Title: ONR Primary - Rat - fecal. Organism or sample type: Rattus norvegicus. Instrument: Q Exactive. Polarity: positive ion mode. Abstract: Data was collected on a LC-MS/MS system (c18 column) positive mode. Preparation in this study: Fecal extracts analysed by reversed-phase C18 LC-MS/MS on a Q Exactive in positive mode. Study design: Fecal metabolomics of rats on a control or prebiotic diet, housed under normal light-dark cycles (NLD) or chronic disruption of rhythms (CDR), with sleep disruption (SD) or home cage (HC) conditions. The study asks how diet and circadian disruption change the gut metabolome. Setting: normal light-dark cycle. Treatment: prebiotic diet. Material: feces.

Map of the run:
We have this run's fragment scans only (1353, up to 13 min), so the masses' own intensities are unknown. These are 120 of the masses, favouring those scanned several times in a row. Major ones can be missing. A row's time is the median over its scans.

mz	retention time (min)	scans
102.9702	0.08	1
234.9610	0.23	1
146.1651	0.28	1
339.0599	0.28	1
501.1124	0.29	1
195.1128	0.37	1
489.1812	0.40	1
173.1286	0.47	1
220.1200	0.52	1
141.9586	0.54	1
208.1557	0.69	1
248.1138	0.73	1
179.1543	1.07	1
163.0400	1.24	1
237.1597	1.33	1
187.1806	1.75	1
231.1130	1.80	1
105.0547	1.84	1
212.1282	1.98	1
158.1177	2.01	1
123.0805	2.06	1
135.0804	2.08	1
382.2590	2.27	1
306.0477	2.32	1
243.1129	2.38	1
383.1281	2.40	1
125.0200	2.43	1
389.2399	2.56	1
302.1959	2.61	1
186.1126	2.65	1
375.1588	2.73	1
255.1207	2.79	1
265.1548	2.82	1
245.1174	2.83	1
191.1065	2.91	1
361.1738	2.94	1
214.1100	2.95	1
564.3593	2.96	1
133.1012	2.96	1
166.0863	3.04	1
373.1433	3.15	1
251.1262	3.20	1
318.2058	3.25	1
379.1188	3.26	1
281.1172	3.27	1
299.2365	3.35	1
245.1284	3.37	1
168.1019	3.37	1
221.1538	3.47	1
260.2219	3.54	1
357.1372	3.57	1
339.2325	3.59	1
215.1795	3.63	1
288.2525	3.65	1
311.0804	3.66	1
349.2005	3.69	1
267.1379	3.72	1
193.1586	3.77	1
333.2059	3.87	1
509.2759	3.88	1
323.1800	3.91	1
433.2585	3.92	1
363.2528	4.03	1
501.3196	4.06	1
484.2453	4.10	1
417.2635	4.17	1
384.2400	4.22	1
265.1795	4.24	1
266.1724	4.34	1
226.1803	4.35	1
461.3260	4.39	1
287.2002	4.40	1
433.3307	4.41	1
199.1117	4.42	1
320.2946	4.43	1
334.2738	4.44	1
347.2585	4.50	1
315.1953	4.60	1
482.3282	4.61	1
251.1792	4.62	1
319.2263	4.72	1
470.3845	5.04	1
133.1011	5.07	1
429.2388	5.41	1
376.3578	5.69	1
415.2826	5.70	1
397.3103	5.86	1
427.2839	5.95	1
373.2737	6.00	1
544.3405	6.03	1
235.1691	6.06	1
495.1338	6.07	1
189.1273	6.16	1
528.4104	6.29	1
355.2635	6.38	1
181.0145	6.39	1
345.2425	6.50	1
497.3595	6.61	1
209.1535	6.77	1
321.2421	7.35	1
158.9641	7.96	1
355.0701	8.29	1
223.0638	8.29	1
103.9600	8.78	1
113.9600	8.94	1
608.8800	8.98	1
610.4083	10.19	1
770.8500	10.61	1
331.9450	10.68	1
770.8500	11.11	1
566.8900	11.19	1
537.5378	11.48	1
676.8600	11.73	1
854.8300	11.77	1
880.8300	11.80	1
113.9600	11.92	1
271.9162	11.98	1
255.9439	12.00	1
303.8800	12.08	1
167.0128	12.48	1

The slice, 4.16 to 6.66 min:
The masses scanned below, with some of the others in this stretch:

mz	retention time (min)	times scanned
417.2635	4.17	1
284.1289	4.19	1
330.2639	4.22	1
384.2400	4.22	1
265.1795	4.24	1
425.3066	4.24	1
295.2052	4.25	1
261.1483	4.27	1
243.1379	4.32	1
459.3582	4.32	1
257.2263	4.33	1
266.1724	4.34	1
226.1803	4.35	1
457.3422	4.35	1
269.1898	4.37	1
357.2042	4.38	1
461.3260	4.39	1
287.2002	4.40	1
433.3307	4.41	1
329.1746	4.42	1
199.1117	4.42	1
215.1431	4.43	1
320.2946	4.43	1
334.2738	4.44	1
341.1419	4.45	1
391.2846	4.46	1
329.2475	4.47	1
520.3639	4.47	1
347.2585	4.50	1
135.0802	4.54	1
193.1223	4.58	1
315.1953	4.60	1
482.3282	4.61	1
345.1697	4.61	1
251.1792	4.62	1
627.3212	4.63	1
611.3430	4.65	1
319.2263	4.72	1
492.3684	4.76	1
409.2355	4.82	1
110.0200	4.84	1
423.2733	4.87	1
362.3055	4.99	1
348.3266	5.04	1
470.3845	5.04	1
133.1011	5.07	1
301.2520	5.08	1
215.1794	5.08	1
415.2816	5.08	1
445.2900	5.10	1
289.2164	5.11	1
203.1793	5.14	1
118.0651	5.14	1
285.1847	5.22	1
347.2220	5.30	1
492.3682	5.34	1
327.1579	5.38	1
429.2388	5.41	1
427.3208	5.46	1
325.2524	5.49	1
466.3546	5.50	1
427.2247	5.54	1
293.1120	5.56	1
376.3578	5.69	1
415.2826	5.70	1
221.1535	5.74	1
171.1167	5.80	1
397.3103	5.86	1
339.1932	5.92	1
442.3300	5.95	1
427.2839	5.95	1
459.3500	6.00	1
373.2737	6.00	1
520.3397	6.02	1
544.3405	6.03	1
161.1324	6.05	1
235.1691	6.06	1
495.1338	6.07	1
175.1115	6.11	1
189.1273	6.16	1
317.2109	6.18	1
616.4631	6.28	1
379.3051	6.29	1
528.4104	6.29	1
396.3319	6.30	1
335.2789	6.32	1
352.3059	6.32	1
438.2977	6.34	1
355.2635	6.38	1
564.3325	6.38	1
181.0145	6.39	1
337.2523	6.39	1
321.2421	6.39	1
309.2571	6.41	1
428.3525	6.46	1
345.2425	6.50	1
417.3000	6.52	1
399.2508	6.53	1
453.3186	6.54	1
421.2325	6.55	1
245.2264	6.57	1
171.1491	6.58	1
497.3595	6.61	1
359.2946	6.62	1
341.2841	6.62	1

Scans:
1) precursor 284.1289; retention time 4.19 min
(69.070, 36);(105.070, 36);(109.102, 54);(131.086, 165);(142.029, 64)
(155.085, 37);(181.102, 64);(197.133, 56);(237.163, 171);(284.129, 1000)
Likely formula C12H23NO3S ([M+Na]+, ion C12H23NNaO3S+). This ion alone may not settle the call.
Peak assignments: 284.129 C12H23NNaO3S+ (precursor); 197.133 C10H22NaS+ loss of C2HNO3; 181.102 C9H18NaS+; 155.085 C12H11+; 131.086 C10H11+; 109.102 C8H13+; 105.070 C8H9+; 69.070 C5H9+

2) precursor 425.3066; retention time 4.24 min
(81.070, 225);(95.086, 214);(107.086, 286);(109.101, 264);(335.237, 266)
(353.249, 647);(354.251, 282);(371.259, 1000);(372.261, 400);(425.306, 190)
Likely formula C24H38O5 ([M+NH4]+, ion C24H42NO5+). The selected precursor is its M+1 isotope peak.

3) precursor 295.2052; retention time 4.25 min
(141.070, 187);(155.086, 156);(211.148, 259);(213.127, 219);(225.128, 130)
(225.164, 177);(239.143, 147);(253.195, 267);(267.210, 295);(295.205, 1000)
Composition C21H27O+; not identified further.
Peak assignments: 295.205 C21H27O+ (precursor); 267.210 C20H27+ loss of CO; 253.195 C19H25+ loss of C2H2O; 239.143 C17H19O+ loss of C4H8; 225.164 C17H21+ loss of C4H6O; 225.128 C16H17O+ loss of C5H10; 213.127 C15H17O+ loss of C6H10; 211.148 C16H19+ loss of C5H8O; 155.086 C12H11+; 141.070 C11H9+

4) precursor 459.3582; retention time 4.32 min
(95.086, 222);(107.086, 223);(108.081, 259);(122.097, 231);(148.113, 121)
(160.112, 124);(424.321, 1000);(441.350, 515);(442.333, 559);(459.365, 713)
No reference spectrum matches. No formula scored well. Neutral losses: NH3 to 442.333, H2O + NH3 to 424.321. Small ions: 160.112 C11H14N+, 148.113 C10H14N+, 122.097 C8H12N+, 108.081 C7H10N+, 107.086 C8H11+, 95.086 C7H11+.

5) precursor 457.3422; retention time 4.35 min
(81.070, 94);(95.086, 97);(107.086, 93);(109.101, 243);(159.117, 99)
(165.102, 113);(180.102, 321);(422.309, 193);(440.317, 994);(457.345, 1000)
Composition C28H45N2O3+; not identified further.
Peak assignments: 457.345 C28H45N2O3+ (precursor); 440.317 C28H42NO3+ loss of NH3; 180.102 C10H14NO2+; 165.102 C9H13N2O+; 159.117 C12H15+; 109.101 C8H13+; 107.086 C8H11+; 95.086 C7H11+; 81.070 C6H9+

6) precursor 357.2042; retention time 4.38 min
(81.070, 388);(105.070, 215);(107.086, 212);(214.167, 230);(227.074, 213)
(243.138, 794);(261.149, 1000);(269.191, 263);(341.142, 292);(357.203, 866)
Likely formula C20H30O4 ([M+Na]+, ion C20H30NaO4+).
Peak assignments: 357.203 C20H30NaO4+ (precursor); 269.191 C19H25O+; 261.149 C16H21O3+ loss of C4H9NaO; 243.138 C16H19O2+; 107.086 C8H11+; 105.070 C8H9+; 81.070 C6H9+

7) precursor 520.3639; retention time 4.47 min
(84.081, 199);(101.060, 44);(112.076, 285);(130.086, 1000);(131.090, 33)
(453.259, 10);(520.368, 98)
Composition C30H50NO6+; not identified further. Class: Steroids and steroid derivatives.
Peak assignments: 520.368 C30H50NO6+ (precursor); 130.086 C6H12NO2+; 112.076 C6H10NO+; 101.060 C5H9O2+; 84.081 C5H10N+

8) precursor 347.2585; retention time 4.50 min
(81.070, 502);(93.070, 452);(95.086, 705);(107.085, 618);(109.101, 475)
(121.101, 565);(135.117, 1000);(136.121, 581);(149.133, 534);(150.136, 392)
Composition C22H35O3+; not identified further.
Peak assignments: 149.133 C11H17+; 135.117 C10H15+; 121.101 C9H13+; 109.101 C8H13+; 107.085 C8H11+; 95.086 C7H11+; 93.070 C7H9+; 81.070 C6H9+

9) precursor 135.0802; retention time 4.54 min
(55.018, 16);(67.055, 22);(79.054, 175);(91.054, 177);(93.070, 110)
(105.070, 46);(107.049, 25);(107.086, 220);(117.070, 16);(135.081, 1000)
Composition C9H11O+; not identified further.
Peak assignments: 135.081 C9H11O+ (precursor); 117.070 C9H9+ loss of H2O; 107.086 C8H11+ loss of CO; 107.049 C7H7O+ loss of C2H4; 105.070 C8H9+ loss of CH2O; 93.070 C7H9+ loss of C2H2O; 91.054 C7H7+ loss of C2H4O; 79.054 C6H7+ loss of C3H4O; 67.055 C5H7+ loss of C4H4O; 55.018 C3H3O+ loss of C6H8

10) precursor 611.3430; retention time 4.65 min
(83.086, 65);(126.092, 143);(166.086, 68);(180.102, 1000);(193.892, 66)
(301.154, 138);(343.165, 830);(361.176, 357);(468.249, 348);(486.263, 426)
Likely formula C33H46N4O7 ([M+H]+, ion C33H47N4O7+).
Peak assignments: 468.249 C26H34N3O5+; 361.176 C19H25N2O5+; 343.165 C19H23N2O4+; 301.154 C17H21N2O3+; 180.102 C10H14NO2+; 166.086 C9H12NO2+; 126.092 C7H12NO+; 83.086 C6H11+

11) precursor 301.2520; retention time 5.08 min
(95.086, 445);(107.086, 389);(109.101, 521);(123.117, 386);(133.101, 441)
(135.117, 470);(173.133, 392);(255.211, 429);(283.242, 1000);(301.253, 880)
Composition C21H33O+; not identified further. Class: Steroids and steroid derivatives.
Peak assignments: 301.253 C21H33O+ (precursor); 283.242 C21H31+ loss of H2O; 255.211 C19H27+ loss of C2H6O; 173.133 C13H17+; 135.117 C10H15+; 133.101 C10H13+; 123.117 C9H15+; 109.101 C8H13+; 107.086 C8H11+; 95.086 C7H11+

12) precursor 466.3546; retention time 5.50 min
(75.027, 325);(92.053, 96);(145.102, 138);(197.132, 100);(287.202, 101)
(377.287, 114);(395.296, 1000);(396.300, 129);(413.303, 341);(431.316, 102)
Likely formula C27H44O5 ([M+NH4]+, ion C27H48NO5+). Class: Steroids and steroid derivatives. This scan alone may not settle the call.
Possible structures for C27H44O5 [M+NH4]+ (probability): 3alpha,12alpha-Dihydroxy-7-oxo-5beta-cholestan-26-oic acid, CC(CCCC(C)C1CCC2C3C(=O)CC4CC(O)CCC4(C)C3CC(O)C12C)C(=O)O: 13%; CC1(C)CCC(C(C)(O)C2CCC3(O)C4=CCC5CC(O)C(O)CC5(C)C4CCC23C)O1: 3%; something else: 84%
Peak assignments: 431.316 C27H43O4+ loss of H2O + NH3; 395.296 C27H39O2+; 145.102 C11H13+

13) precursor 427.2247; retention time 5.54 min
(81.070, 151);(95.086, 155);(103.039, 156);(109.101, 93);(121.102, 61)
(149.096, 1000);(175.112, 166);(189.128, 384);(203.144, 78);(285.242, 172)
Ion formula probably C24H36KO4+. This ion alone may not settle the call.
Peak assignments: 285.242 C17H33O3+; 203.144 C14H19O+; 189.128 C13H17O+; 175.112 C12H15O+; 149.096 C10H13O+; 121.102 C9H13+; 109.101 C8H13+; 103.039 C4H7O3+; 95.086 C7H11+; 81.070 C6H9+

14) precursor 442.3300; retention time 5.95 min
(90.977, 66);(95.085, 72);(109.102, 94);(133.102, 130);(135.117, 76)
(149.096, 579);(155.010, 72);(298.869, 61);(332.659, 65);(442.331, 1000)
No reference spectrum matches. Tentative formulas, best first: C21H49NO6P+ 0.46; C28H44NO3+ 0.16. Small ions: 135.117 C10H15+, 133.102 C10H13+, 109.102 C8H13+, 95.085 C7H11+.

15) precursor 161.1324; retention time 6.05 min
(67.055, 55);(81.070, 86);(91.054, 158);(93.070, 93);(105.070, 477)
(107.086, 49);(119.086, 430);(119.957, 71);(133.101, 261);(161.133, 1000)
Composition C12H17+; not identified further.
Peak assignments: 161.133 C12H17+ (precursor); 133.101 C10H13+ loss of C2H4; 119.086 C9H11+ loss of C3H6; 107.086 C8H11+ loss of C4H6; 105.070 C8H9+ loss of C4H8; 93.070 C7H9+ loss of C5H8; 91.054 C7H7+ loss of C5H10; 81.070 C6H9+ loss of C6H8; 67.055 C5H7+ loss of C7H10

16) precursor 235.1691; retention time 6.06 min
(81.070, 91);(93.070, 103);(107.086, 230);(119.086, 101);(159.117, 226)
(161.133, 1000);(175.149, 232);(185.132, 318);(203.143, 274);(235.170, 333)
Composition C15H23O2+; not identified further.
Peak assignments: 235.170 C15H23O2+ (precursor); 203.143 C14H19O+ loss of CH4O; 185.132 C14H17+; 175.149 C13H19+ loss of C2H4O2; 161.133 C12H17+ loss of C3H6O2; 159.117 C12H15+ loss of C3H8O2; 119.086 C9H11+; 107.086 C8H11+; 93.070 C7H9+; 81.070 C6H9+

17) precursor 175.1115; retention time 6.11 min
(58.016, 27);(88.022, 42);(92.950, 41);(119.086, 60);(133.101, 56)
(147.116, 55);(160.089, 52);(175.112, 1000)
Composition C12H15O+; not identified further.
Peak assignments: 175.112 C12H15O+ (precursor); 160.089 C11H12O+•; 147.116 C11H15+ loss of CO; 133.101 C10H13+ loss of C2H2O; 119.086 C9H11+ loss of C3H4O

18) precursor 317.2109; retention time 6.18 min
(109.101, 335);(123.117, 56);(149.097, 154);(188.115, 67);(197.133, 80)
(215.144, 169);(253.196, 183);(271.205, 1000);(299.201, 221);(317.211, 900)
Composition C20H29O3+; not identified further.
Peak assignments: 317.211 C20H29O3+ (precursor); 299.201 C20H27O2+ loss of H2O; 271.205 C19H27O+ loss of CH2O2; 253.196 C19H25+ loss of CH2O2 + H2O; 215.144 C15H19O+; 197.133 C15H17+; 149.097 C10H13O+; 123.117 C9H15+; 109.101 C8H13+

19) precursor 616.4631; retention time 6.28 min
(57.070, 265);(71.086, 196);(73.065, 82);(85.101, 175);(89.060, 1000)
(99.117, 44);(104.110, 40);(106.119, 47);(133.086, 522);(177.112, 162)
Likely formula C30H62O11 ([M+NH4]+, ion C30H66NO11+).
Possible structures for C30H62O11 [M+NH4]+ (probability): CCCCCCCCCCOCCOCCOCCOCCOCCOCCOCCOCCOCCOCCO: 46%; something else: 54%
Peak assignments: 177.112 C8H17O4+; 133.086 C6H13O3+; 99.117 C7H15+; 89.060 C4H9O2+; 85.101 C6H13+; 73.065 C4H9O+; 71.086 C5H11+; 57.070 C4H9+

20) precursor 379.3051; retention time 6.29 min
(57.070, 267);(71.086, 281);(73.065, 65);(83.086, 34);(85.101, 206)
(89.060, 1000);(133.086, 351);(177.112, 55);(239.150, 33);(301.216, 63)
Composition C20H43O6+; not identified further.
Peak assignments: 177.112 C8H17O4+; 133.086 C6H13O3+; 89.060 C4H9O2+; 85.101 C6H13+; 73.065 C4H9O+; 71.086 C5H11+; 57.070 C4H9+

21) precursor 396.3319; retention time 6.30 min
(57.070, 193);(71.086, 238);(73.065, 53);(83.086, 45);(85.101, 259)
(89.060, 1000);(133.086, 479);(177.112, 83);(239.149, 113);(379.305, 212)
[M+NH4]+ of C20H42O6; a weak lead is 2-[2-[2-[2-(2-decoxyethoxy)ethoxy]ethoxy]ethoxy]ethanol, CCCCCCCCCCOCCOCCOCCOCCOCCO or something close to it.
Peak assignments: 379.305 C20H43O6+ loss of NH3; 239.149 C10H23O6+; 177.112 C8H17O4+; 133.086 C6H13O3+; 89.060 C4H9O2+; 85.101 C6H13+; 83.086 C6H11+; 73.065 C4H9O+; 71.086 C5H11+; 57.070 C4H9+

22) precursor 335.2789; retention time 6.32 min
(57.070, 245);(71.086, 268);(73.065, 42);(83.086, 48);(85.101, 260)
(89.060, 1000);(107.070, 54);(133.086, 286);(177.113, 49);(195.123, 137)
Composition C18H39O5+; not identified further.
Peak assignments: 195.123 C8H19O5+; 107.070 C4H11O3+; 85.101 C6H13+; 83.086 C6H11+; 73.065 C4H9O+; 71.086 C5H11+; 57.070 C4H9+

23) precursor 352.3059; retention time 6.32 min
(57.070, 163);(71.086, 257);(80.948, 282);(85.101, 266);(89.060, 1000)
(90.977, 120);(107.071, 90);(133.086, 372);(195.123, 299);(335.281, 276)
[M+NH4]+ of C18H38O5; a weak lead is 2-[2-[2-(2-decoxyethoxy)ethoxy]ethoxy]ethanol, CCCCCCCCCCOCCOCCOCCOCCO or something close to it.
Peak assignments: 335.281 C18H39O5+ loss of NH3; 195.123 C8H19O5+; 107.071 C4H11O3+; 85.101 C6H13+; 71.086 C5H11+; 57.070 C4H9+

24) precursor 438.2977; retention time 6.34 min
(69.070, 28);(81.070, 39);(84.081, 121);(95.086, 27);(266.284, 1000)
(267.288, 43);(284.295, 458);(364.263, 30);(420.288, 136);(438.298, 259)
C21H44NO6P, seen as [M+H]+: LPE O-16:1. The chain is known only by its carbons and double bonds.
Peak assignments: 438.298 C21H45NO6P+ (precursor); 420.288 C21H43NO5P+ loss of H2O; 364.263 C18H39NO4P+ loss of C3H6O2; 284.295 C18H38NO+; 266.284 C18H36N+; 95.086 C7H11+; 84.081 C5H10N+; 81.070 C6H9+

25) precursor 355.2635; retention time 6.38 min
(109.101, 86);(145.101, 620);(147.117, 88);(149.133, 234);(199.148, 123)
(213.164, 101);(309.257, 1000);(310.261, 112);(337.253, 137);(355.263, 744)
[M+H-2H2O]+, C24H38O4, CC(CCC(=O)O)C1CCC2C3CCC4CC(O)CCC4(C)C3CC(=O)C12C, 12-Ketolithocholic acid [level 2].
Peak assignments: 355.263 C24H35O2+ (precursor); 337.253 C24H33O+ loss of H2O; 309.257 C23H33+ loss of CH2O2; 213.164 C16H21+; 199.148 C15H19+; 149.133 C11H17+; 147.117 C11H15+; 145.101 C11H13+; 109.101 C8H13+

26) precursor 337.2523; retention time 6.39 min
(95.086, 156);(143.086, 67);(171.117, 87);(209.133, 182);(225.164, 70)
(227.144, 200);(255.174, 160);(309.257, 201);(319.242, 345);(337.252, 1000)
Composition C24H33O+; not identified further.
Peak assignments: 337.252 C24H33O+ (precursor); 319.242 C24H31+ loss of H2O; 309.257 C23H33+ loss of CO; 255.174 C18H23O+ loss of C6H10; 227.144 C16H19O+; 225.164 C17H21+; 209.133 C16H17+; 171.117 C13H15+; 143.086 C11H11+; 95.086 C7H11+

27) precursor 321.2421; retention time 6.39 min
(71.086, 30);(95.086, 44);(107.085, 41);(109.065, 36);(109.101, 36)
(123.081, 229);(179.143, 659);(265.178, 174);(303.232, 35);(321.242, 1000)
Composition C20H33O3+; not identified further.
Peak assignments: 321.242 C20H33O3+ (precursor); 303.232 C20H31O2+ loss of H2O; 179.143 C12H19O+; 123.081 C8H11O+; 109.101 C8H13+; 109.065 C7H9O+; 107.085 C8H11+; 95.086 C7H11+; 71.086 C5H11+

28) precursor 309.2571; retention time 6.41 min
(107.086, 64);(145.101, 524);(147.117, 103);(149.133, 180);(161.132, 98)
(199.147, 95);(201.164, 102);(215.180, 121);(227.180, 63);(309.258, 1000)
Composition C23H33+; not identified further. May be an in-source fragment.
Peak assignments: 309.258 C23H33+ (precursor); 227.180 C17H23+ loss of C6H10; 215.180 C16H23+ loss of C7H10; 201.164 C15H21+; 199.147 C15H19+; 161.132 C12H17+; 149.133 C11H17+; 147.117 C11H15+; 145.101 C11H13+; 107.086 C8H11+

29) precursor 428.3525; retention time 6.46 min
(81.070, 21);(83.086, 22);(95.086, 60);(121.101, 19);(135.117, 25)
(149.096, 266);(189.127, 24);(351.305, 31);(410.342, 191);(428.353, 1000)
Composition C28H46NO2+; not identified further.
Peak assignments: 428.353 C28H46NO2+ (precursor); 410.342 C28H44NO+ loss of H2O; 351.305 C26H39+ loss of C2H7NO2; 189.127 C13H17O+; 149.096 C10H13O+; 135.117 C10H15+; 121.101 C9H13+; 95.086 C7H11+; 83.086 C6H11+; 81.070 C6H9+

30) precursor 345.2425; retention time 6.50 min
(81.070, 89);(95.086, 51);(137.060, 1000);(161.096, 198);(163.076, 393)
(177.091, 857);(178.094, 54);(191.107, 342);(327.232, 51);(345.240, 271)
Composition C22H33O3+; not identified further.
Peak assignments: 345.240 C22H33O3+ (precursor); 327.232 C22H31O2+ loss of H2O; 191.107 C12H15O2+; 177.091 C11H13O2+; 163.076 C10H11O2+; 161.096 C11H13O+; 137.060 C8H9O2+; 95.086 C7H11+; 81.070 C6H9+

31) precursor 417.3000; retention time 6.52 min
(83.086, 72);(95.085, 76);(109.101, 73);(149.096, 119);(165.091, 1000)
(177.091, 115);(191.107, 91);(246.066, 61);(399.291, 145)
Composition C26H41O4+; not identified further.
Peak assignments: 399.291 C26H39O3+ loss of H2O; 191.107 C12H15O2+; 177.091 C11H13O2+; 165.091 C10H13O2+; 149.096 C10H13O+; 109.101 C8H13+; 95.085 C7H11+; 83.086 C6H11+

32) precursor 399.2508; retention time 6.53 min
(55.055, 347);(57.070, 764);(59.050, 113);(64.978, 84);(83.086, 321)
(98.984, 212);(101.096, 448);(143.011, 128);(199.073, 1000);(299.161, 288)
Composition C18H40O7P+; not identified further. Class: Organic phosphoric acids and derivatives.
Peak assignments: 299.161 C12H28O6P+; 199.073 C6H16O5P+; 143.011 C2H8O5P+; 101.096 C6H13O+; 98.984 H4O4P+; 83.086 C6H11+; 59.050 C3H7O+; 57.070 C4H9+; 55.055 C4H7+

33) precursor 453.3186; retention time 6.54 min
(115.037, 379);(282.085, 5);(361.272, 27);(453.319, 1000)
Composition C24H46NaO6+; not identified further.
Peak assignments: 453.319 C24H46NaO6+ (precursor); 361.272 C21H38NaO3+ loss of C3H8O3; 115.037 C3H8NaO3+

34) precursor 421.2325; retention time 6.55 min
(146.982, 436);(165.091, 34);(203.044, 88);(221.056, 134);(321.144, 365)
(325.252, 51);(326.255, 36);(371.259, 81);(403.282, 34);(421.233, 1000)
Likely formula C18H39O7P ([M+Na]+, ion C18H39NaO7P+).
Possible structures for C18H39O7P [M+Na]+ (probability): Tri(butoxyethyl)phosphate, CCCCOCCOP(=O)(OCCOCCCC)OCCOCCCC: 17%; something else: 83%
Peak assignments: 421.233 C18H39NaO7P+ (precursor); 325.252 C16H38O4P+ loss of C2HNaO3; 321.144 C12H27NaO6P+; 221.056 C6H15NaO5P+; 203.044 C6H13NaO4P+; 165.091 C10H13O2+; 146.982 C2H5NaO4P+

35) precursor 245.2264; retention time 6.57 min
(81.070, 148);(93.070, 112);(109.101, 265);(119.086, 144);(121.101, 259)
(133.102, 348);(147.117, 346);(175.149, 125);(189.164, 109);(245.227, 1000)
Composition C18H29+; not identified further.
Peak assignments: 245.227 C18H29+ (precursor); 189.164 C14H21+ loss of C4H8; 175.149 C13H19+ loss of C5H10; 147.117 C11H15+ loss of C7H14; 133.102 C10H13+; 121.101 C9H13+; 119.086 C9H11+; 109.101 C8H13+; 93.070 C7H9+; 81.070 C6H9+

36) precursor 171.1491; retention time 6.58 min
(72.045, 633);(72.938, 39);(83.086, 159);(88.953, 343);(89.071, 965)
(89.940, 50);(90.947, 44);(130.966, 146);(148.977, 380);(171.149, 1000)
Composition C9H19N2O+; not identified further.
Possible structures for C9H18N2O [M+H]+ (probability): 3-Cyclohexyl-1,1-dimethylurea, CN(C)C(=O)NC1CCCCC1: 37%; something else: 63%
Peak assignments: 171.149 C9H19N2O+ (precursor); 89.071 C3H9N2O+ loss of C6H10; 83.086 C6H11+ loss of C3H8N2O; 72.045 C3H6NO+ loss of C6H13N

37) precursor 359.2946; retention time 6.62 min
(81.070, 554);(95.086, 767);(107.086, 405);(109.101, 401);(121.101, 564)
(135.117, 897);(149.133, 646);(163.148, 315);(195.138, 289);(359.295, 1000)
[M+H-H2O]+, C24H40O3, CC(CCC(=O)O)C1CCC2C3CCC4CC(O)CCC4(C)C3CCC12C, Lithocholic acid [level 2].
Peak assignments: 359.295 C24H39O2+ (precursor); 195.138 C12H19O2+; 163.148 C12H19+; 149.133 C11H17+; 135.117 C10H15+; 121.101 C9H13+; 109.101 C8H13+; 107.086 C8H11+; 95.086 C7H11+; 81.070 C6H9+

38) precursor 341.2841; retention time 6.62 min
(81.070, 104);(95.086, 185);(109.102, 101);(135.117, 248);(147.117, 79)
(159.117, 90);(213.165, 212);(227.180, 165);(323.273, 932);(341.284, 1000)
Appears at about the same time as scan 37, and together they fit one molecule, C24H40O3, as [M+H-H2O]+ there and [M+H-2H2O]+ here. That would make the ion C24H37O+.
Possible structures (probability): CC(CCC=O)C1CCC2C3CCC4CC(O)CCC4(C)C3=CCC12C as [M+H-H2O]+: 4%; CC(=O)CCCC1CCC2C3CC=C4CC(O)CCC4(C)C3CCC12C as [M+H-H2O]+: 3%; Lithocholic acid, CC(CCC(=O)O)C1CCC2C3CCC4CC(O)CCC4(C)C3CCC12C as [M+H-2H2O]+: 3%; something else: 90%
Peak assignments: 341.284 C24H37O+ (precursor); 323.273 C24H35+ loss of H2O; 227.180 C17H23+; 213.165 C16H21+; 159.117 C12H15+; 147.117 C11H15+; 135.117 C10H15+; 109.102 C8H13+; 95.086 C7H11+; 81.070 C6H9+

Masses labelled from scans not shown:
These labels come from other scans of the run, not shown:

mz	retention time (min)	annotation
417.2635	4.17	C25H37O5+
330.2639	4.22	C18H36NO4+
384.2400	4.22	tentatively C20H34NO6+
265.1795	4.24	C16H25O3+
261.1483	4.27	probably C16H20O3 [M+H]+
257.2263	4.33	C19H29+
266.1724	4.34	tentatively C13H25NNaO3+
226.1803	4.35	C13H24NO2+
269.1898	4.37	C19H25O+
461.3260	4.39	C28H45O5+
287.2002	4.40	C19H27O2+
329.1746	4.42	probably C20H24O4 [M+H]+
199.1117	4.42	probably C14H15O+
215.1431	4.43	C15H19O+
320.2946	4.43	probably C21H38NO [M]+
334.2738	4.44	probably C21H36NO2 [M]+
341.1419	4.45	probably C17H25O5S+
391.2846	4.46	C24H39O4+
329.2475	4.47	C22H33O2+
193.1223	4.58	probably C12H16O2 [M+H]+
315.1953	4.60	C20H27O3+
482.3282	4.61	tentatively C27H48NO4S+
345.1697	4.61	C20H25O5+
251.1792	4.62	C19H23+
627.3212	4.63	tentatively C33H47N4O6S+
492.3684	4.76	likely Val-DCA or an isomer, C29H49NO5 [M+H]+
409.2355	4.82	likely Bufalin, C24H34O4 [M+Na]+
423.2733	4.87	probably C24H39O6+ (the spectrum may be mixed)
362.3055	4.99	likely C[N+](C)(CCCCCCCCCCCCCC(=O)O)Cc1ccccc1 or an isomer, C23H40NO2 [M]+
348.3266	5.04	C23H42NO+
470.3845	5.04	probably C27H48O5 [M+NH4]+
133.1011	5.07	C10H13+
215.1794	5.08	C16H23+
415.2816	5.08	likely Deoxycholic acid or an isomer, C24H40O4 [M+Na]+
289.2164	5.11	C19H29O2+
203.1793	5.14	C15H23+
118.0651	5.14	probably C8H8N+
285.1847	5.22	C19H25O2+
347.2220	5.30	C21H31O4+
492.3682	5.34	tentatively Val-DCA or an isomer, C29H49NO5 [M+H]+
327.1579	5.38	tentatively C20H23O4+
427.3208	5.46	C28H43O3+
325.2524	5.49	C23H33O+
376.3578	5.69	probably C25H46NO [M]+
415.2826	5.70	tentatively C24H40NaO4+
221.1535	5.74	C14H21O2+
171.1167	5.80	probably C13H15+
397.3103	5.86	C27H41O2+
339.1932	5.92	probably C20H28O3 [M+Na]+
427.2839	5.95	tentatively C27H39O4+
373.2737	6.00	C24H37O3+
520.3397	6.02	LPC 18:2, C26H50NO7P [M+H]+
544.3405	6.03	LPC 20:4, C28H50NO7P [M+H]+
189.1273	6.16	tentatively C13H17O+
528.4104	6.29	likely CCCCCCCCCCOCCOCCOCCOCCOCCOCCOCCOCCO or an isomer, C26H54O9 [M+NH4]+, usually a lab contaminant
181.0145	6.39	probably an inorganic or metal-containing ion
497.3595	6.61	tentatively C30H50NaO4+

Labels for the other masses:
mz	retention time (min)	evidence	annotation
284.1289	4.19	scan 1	probably C12H23NO3S [M+Na]+
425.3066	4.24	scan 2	perhaps an isotope peak of C24H42NO5+
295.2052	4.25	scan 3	C21H27O+
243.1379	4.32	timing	probably [M+H-H2O]+ of the molecule that gives 261.1483 (C16H20O3)
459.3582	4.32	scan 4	no label
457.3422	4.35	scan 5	C28H45N2O3+
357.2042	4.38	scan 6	probably C20H30O4 [M+Na]+
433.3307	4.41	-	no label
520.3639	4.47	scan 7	C30H50NO6+
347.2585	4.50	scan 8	C22H35O3+
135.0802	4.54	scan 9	C9H11O+
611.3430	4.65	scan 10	probably C33H46N4O7 [M+H]+
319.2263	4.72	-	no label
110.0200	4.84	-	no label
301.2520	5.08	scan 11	C21H33O+
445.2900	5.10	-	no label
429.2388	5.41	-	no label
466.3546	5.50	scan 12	probably C27H44O5 [M+NH4]+
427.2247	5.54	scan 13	tentatively C24H36KO4+
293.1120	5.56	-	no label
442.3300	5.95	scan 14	no label
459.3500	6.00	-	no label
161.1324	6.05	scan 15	C12H17+
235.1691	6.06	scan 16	C15H23O2+
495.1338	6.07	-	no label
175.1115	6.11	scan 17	C12H15O+
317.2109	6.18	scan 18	C20H29O3+
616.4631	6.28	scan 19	probably C30H62O11 [M+NH4]+, in a PEG-type series, so probably a contaminant
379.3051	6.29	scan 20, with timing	probably [M+H]+ of the molecule that gives 396.3319 (C20H42O6), usually a lab contaminant
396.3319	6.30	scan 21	tentatively 2-[2-[2-[2-(2-decoxyethoxy)ethoxy]ethoxy]ethoxy]ethanol or an isomer, C20H42O6 [M+NH4]+, usually a lab contaminant
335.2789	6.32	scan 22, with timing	probably [M+H]+ of the molecule that gives 352.3059 (C18H38O5), usually a lab contaminant
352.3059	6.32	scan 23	tentatively 2-[2-[2-(2-decoxyethoxy)ethoxy]ethoxy]ethanol or an isomer, C18H38O5 [M+NH4]+, usually a lab contaminant
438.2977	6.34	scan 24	putatively LPE O-16:1, C21H44NO6P [M+H]+
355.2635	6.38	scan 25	putatively 12-Ketolithocholic acid, C24H38O4 [M+H-2H2O]+
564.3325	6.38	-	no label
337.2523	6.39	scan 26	C24H33O+
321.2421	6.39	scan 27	C20H33O3+
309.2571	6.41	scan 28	probably C23H33+
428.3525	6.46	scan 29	C28H46NO2+
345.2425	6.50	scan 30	C22H33O3+
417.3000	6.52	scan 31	C26H41O4+
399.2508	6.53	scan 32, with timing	probably [M+H]+ of the molecule that gives 421.2325 (C18H39O7P)
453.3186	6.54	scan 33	C24H46NaO6+
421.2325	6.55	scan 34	probably C18H39O7P [M+Na]+
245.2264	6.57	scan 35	C18H29+
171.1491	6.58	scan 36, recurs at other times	C9H19N2O+ (perhaps background, or a peak's tail)
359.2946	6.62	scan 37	putatively Lithocholic acid, C24H40O3 [M+H-H2O]+
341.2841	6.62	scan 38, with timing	probably [M+H-2H2O]+ of the molecule that gives 359.2946 (putatively Lithocholic acid)

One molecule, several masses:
- At 4.27 min, 2 masses probably come from one molecule, C16H20O3: 261.1483 [M+H]+ and 243.1379 [M+H-H2O]+.
- At 6.30 min, 2 masses probably come from one molecule, tentatively 2-[2-[2-[2-(2-decoxyethoxy)ethoxy]ethoxy]ethoxy]ethanol or an isomer (C20H42O6), usually a lab contaminant: 396.3319 [M+NH4]+ and 379.3051 [M+H]+.
- At 6.32 min, 2 masses probably come from one molecule, tentatively 2-[2-[2-(2-decoxyethoxy)ethoxy]ethoxy]ethanol or an isomer (C18H38O5), usually a lab contaminant: 352.3059 [M+NH4]+ and 335.2789 [M+H]+.
- At 6.55 min, 2 masses probably come from one molecule, C18H39O7P: 421.2325 [M+Na]+ and 399.2508 [M+H]+.
- At 6.62 min, 2 masses probably come from one molecule, putatively Lithocholic acid (C24H40O3): 359.2946 [M+H-H2O]+ and 341.2841 [M+H-2H2O]+.